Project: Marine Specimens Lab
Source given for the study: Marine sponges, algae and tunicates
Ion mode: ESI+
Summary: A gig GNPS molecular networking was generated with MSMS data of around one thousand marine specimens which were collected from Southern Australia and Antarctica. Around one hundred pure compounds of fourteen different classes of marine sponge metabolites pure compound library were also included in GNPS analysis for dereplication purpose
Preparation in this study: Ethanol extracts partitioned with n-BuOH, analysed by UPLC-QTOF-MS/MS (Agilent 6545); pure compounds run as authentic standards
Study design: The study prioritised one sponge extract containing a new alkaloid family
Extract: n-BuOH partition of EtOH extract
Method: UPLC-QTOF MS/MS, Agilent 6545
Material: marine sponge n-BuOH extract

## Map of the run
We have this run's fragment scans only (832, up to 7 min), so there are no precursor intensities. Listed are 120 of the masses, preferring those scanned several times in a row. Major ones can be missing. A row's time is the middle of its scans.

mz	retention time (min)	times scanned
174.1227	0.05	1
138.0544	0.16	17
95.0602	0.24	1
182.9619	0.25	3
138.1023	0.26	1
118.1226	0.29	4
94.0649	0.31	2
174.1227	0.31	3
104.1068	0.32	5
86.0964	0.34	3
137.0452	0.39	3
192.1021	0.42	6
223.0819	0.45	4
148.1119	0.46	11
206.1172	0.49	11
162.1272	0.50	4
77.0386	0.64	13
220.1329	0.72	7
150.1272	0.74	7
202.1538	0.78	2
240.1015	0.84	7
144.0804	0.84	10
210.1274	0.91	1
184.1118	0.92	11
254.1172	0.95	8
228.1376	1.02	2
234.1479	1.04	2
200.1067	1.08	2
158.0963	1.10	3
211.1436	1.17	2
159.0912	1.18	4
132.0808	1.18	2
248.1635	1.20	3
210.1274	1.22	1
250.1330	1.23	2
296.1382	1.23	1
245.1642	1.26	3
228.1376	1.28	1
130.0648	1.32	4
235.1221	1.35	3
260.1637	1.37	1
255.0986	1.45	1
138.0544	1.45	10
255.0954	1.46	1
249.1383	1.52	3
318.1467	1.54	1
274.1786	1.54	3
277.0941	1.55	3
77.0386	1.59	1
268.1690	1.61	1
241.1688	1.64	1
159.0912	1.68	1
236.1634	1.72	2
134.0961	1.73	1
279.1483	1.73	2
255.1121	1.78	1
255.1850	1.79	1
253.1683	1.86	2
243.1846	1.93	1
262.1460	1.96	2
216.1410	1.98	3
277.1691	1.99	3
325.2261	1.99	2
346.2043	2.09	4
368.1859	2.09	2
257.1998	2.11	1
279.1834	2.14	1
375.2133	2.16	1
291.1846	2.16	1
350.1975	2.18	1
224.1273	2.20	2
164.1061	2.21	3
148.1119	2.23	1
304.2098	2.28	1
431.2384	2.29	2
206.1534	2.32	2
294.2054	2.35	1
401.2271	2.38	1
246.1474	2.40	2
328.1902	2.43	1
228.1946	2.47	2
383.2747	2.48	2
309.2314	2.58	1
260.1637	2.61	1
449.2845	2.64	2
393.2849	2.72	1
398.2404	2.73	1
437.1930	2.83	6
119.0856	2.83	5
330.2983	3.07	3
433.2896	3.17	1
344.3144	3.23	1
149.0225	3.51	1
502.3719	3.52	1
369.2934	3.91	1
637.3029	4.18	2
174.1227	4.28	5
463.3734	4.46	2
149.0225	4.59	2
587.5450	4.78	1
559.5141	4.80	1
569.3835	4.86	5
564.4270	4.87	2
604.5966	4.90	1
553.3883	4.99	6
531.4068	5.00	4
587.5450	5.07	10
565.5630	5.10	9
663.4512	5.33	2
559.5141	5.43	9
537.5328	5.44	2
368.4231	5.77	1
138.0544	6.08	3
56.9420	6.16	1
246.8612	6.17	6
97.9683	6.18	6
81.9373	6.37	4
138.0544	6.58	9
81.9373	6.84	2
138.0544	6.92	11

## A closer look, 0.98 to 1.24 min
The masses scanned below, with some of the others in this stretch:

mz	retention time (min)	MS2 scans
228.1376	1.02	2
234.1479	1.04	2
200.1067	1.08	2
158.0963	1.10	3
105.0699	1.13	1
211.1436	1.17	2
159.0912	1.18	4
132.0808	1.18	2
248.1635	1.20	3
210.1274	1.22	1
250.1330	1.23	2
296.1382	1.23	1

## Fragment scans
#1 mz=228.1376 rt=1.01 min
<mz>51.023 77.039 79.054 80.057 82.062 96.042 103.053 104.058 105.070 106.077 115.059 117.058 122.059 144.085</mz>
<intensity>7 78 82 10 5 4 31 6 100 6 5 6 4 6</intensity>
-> The ion is C15H18NO+.
Assigned peaks: 51.023: C4H3+; 77.039: C6H5+; 79.054: C6H7+; 105.070: C8H9+; 122.059: C7H8NO+

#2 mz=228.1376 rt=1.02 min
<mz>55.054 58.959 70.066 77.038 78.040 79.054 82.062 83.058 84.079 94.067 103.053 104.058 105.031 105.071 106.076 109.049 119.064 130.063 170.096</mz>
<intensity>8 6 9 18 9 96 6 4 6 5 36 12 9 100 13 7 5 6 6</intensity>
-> The ion is C15H18NO+.
Assigned peaks: 55.054: C4H7+; 70.066: C4H8N+; 77.038: C6H5+; 79.054: C6H7+; 103.053: C8H7+; 105.071: C8H9+; 170.096: C12H12N+ loss of C3H6O

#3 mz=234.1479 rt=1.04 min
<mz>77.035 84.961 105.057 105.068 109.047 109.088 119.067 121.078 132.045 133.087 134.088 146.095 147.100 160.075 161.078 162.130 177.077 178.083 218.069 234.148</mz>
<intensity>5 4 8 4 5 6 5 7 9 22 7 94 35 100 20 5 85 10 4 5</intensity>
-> The ion is C14H20NO2+.
Assigned peaks: 132.045: C8H6NO+; 146.095: C10H12N+ loss of C4H8O2; 160.075: C10H10NO+ loss of C4H10O; 234.148: precursor

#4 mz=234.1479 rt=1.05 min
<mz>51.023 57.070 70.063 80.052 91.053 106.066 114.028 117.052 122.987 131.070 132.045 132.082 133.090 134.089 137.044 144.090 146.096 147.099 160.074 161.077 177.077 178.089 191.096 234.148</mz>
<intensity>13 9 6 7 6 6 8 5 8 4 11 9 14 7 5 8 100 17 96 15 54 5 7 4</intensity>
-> The ion is C14H20NO2+.
Assigned peaks: 51.023: C4H3+; 57.070: C4H9+; 91.053: C7H7+; 106.066: C7H8N+; 132.045: C8H6NO+; 132.082: C9H10N+; 146.096: C10H12N+ loss of C4H8O2; 160.074: C10H10NO+ loss of C4H10O; 234.148: precursor

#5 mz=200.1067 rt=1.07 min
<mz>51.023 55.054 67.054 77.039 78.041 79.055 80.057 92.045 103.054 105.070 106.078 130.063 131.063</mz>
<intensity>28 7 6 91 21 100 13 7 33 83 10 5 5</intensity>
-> The ion is C13H14NO+.
Assigned peaks: 51.023: C4H3+; 55.054: C4H7+; 67.054: C5H7+; 77.039: C6H5+; 79.055: C6H7+; 103.054: C8H7+ loss of C5H7NO; 105.070: C8H9+ loss of C5H5NO

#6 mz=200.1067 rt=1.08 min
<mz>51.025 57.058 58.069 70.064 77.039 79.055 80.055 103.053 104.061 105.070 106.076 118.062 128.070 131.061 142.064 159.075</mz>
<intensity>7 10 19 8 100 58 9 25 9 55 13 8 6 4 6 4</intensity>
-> The ion is C13H14NO+.
Assigned peaks: 70.064: C4H8N+; 77.039: C6H5+; 79.055: C6H7+; 103.053: C8H7+ loss of C5H7NO; 105.070: C8H9+ loss of C5H5NO; 142.064: C10H8N+ loss of C3H6O

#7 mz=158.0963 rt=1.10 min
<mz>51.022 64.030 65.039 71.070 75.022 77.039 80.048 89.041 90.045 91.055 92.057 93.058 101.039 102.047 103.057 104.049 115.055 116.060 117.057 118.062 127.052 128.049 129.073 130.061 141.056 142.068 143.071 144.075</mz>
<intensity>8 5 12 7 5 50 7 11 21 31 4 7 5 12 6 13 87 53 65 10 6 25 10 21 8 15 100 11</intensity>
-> C11H12N+; most likely C11H11N as [M+H]+. No structure assigned.
Assigned peaks: 51.022: C4H3+; 65.039: C5H5+ loss of C6H7N; 77.039: C6H5+ loss of C5H7N; 91.055: C7H7+ loss of C4H5N; 101.039: C8H5+ loss of C3H7N; 104.049: C7H6N+ loss of C4H6; 115.055: C9H7+ loss of C2H5N; 128.049: C9H6N+ loss of C2H6

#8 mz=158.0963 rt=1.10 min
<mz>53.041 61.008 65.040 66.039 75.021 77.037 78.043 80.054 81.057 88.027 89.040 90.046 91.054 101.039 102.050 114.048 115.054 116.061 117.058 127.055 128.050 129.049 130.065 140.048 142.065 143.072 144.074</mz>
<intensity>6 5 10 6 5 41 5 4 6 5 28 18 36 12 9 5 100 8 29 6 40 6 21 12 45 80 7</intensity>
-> The ion is C11H12N+.
Assigned peaks: 65.040: C5H5+ loss of C6H7N; 77.037: C6H5+ loss of C5H7N; 91.054: C7H7+ loss of C4H5N; 101.039: C8H5+ loss of C3H7N; 115.054: C9H7+ loss of C2H5N; 127.055: C10H7+ loss of CH5N; 128.050: C9H6N+ loss of C2H6; 130.065: C9H8N+ loss of C2H4; 142.065: C10H8N+ loss of CH4

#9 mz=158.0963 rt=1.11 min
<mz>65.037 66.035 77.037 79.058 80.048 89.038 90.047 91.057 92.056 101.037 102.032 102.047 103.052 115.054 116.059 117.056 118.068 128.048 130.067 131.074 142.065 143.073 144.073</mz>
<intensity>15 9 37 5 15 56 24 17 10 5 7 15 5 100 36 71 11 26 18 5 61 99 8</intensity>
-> C11H12N+; most likely C11H11N as [M+H]+. No structure assigned.
Assigned peaks: 66.035: C4H4N+ loss of C7H8; 77.037: C6H5+ loss of C5H7N; 89.038: C7H5+ loss of C4H7N; 102.032: C7H4N+ loss of C4H8; 115.054: C9H7+ loss of C2H5N; 128.048: C9H6N+ loss of C2H6; 142.065: C10H8N+ loss of CH4

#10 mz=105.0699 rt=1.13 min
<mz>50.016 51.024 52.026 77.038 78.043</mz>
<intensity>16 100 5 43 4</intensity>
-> The ion is C8H9+.
Assigned peaks: 51.024: C4H3+ loss of C4H6; 77.038: C6H5+ loss of C2H4

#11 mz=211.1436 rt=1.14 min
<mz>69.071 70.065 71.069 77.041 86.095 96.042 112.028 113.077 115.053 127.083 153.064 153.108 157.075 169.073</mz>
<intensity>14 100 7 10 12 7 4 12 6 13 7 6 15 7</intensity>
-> C11H19N2O2+; most likely C11H18N2O2 as [M+H]+. No structure assigned. Class: Carboxylic acids and derivatives.
Ranked candidates for C11H18N2O2 [M+H]+: Cyclo(proline-leucine), CC(C)CC1NC(=O)C2CCCN2C1=O (20%); not listed (80%)
Assigned peaks: 69.071: C5H9+; 70.065: C4H8N+; 86.095: C5H12N+; 115.053: C9H7+

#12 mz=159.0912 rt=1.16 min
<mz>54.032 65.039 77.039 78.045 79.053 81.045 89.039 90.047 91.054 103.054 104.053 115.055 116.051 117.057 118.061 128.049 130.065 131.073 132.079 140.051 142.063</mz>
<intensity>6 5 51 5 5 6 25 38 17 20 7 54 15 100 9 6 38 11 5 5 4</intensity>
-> C10H11N2+; most likely C10H10N2 as [M+H]+. No structure assigned.
Assigned peaks: 54.032: C3H4N+; 65.039: C5H5+ loss of C5H6N2; 77.039: C6H5+ loss of C4H6N2; 79.053: C6H7+ loss of C4H4N2; 81.045: C4H5N2+ loss of C6H6; 89.039: C7H5+ loss of C3H6N2; 91.054: C7H7+ loss of C3H4N2; 103.054: C8H7+ loss of C2H4N2; 115.055: C9H7+ loss of CH4N2; 128.049: C9H6N+ loss of CH5N; 130.065: C9H8N+ loss of CH3N; 132.079: C9H10N+ loss of HCN

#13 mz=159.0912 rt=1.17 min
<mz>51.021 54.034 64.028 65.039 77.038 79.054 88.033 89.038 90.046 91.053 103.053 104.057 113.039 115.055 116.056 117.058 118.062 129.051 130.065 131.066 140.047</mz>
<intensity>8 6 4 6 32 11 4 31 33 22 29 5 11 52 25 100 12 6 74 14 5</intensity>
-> C10H11N2+; most likely C10H10N2 as [M+H]+. No structure assigned.
Assigned peaks: 54.034: C3H4N+; 65.039: C5H5+ loss of C5H6N2; 77.038: C6H5+ loss of C4H6N2; 79.054: C6H7+ loss of C4H4N2; 89.038: C7H5+ loss of C3H6N2; 91.053: C7H7+ loss of C3H4N2; 103.053: C8H7+ loss of C2H4N2; 113.039: C9H5+ loss of CH6N2; 115.055: C9H7+ loss of CH4N2; 130.065: C9H8N+ loss of CH3N

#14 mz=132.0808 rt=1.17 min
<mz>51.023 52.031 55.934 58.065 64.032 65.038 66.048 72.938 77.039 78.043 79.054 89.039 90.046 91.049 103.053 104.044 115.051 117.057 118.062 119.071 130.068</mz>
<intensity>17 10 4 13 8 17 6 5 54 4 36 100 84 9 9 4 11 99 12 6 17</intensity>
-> The ion is C9H10N+. Class: Indoles and derivatives.
Assigned peaks: 51.023: C4H3+ loss of C5H7N; 65.038: C5H5+ loss of C4H5N; 77.039: C6H5+ loss of C3H5N; 79.054: C6H7+ loss of C3H3N; 89.039: C7H5+ loss of C2H5N; 103.053: C8H7+ loss of CH3N

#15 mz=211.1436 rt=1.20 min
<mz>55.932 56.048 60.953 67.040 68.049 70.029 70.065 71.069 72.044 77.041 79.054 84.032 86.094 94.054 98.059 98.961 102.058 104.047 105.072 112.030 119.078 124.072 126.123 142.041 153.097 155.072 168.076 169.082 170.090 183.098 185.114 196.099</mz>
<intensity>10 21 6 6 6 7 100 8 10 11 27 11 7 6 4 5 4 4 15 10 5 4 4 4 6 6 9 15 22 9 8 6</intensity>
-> The ion is C11H19N2O2+.
Assigned peaks: 56.048: C3H6N+; 68.049: C4H6N+; 70.029: C3H4NO+; 70.065: C4H8N+; 72.044: C3H6NO+; 79.054: C6H7+; 98.059: C5H8NO+

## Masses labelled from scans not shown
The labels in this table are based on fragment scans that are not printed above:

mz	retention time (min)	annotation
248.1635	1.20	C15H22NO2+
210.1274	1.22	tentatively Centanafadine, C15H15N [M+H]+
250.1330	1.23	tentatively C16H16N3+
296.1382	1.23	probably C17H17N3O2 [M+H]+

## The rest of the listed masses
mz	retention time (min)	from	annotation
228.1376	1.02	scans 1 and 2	C15H18NO+
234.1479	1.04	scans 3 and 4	C14H20NO2+
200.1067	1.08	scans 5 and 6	C13H14NO+
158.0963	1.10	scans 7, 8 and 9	probably C11H11N [M+H]+
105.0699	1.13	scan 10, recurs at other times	C8H9+ (perhaps background, or a peak's tail)
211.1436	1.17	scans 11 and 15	probably C11H18N2O2 [M+H]+
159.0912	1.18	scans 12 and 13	probably C10H10N2 [M+H]+
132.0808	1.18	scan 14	C9H10N+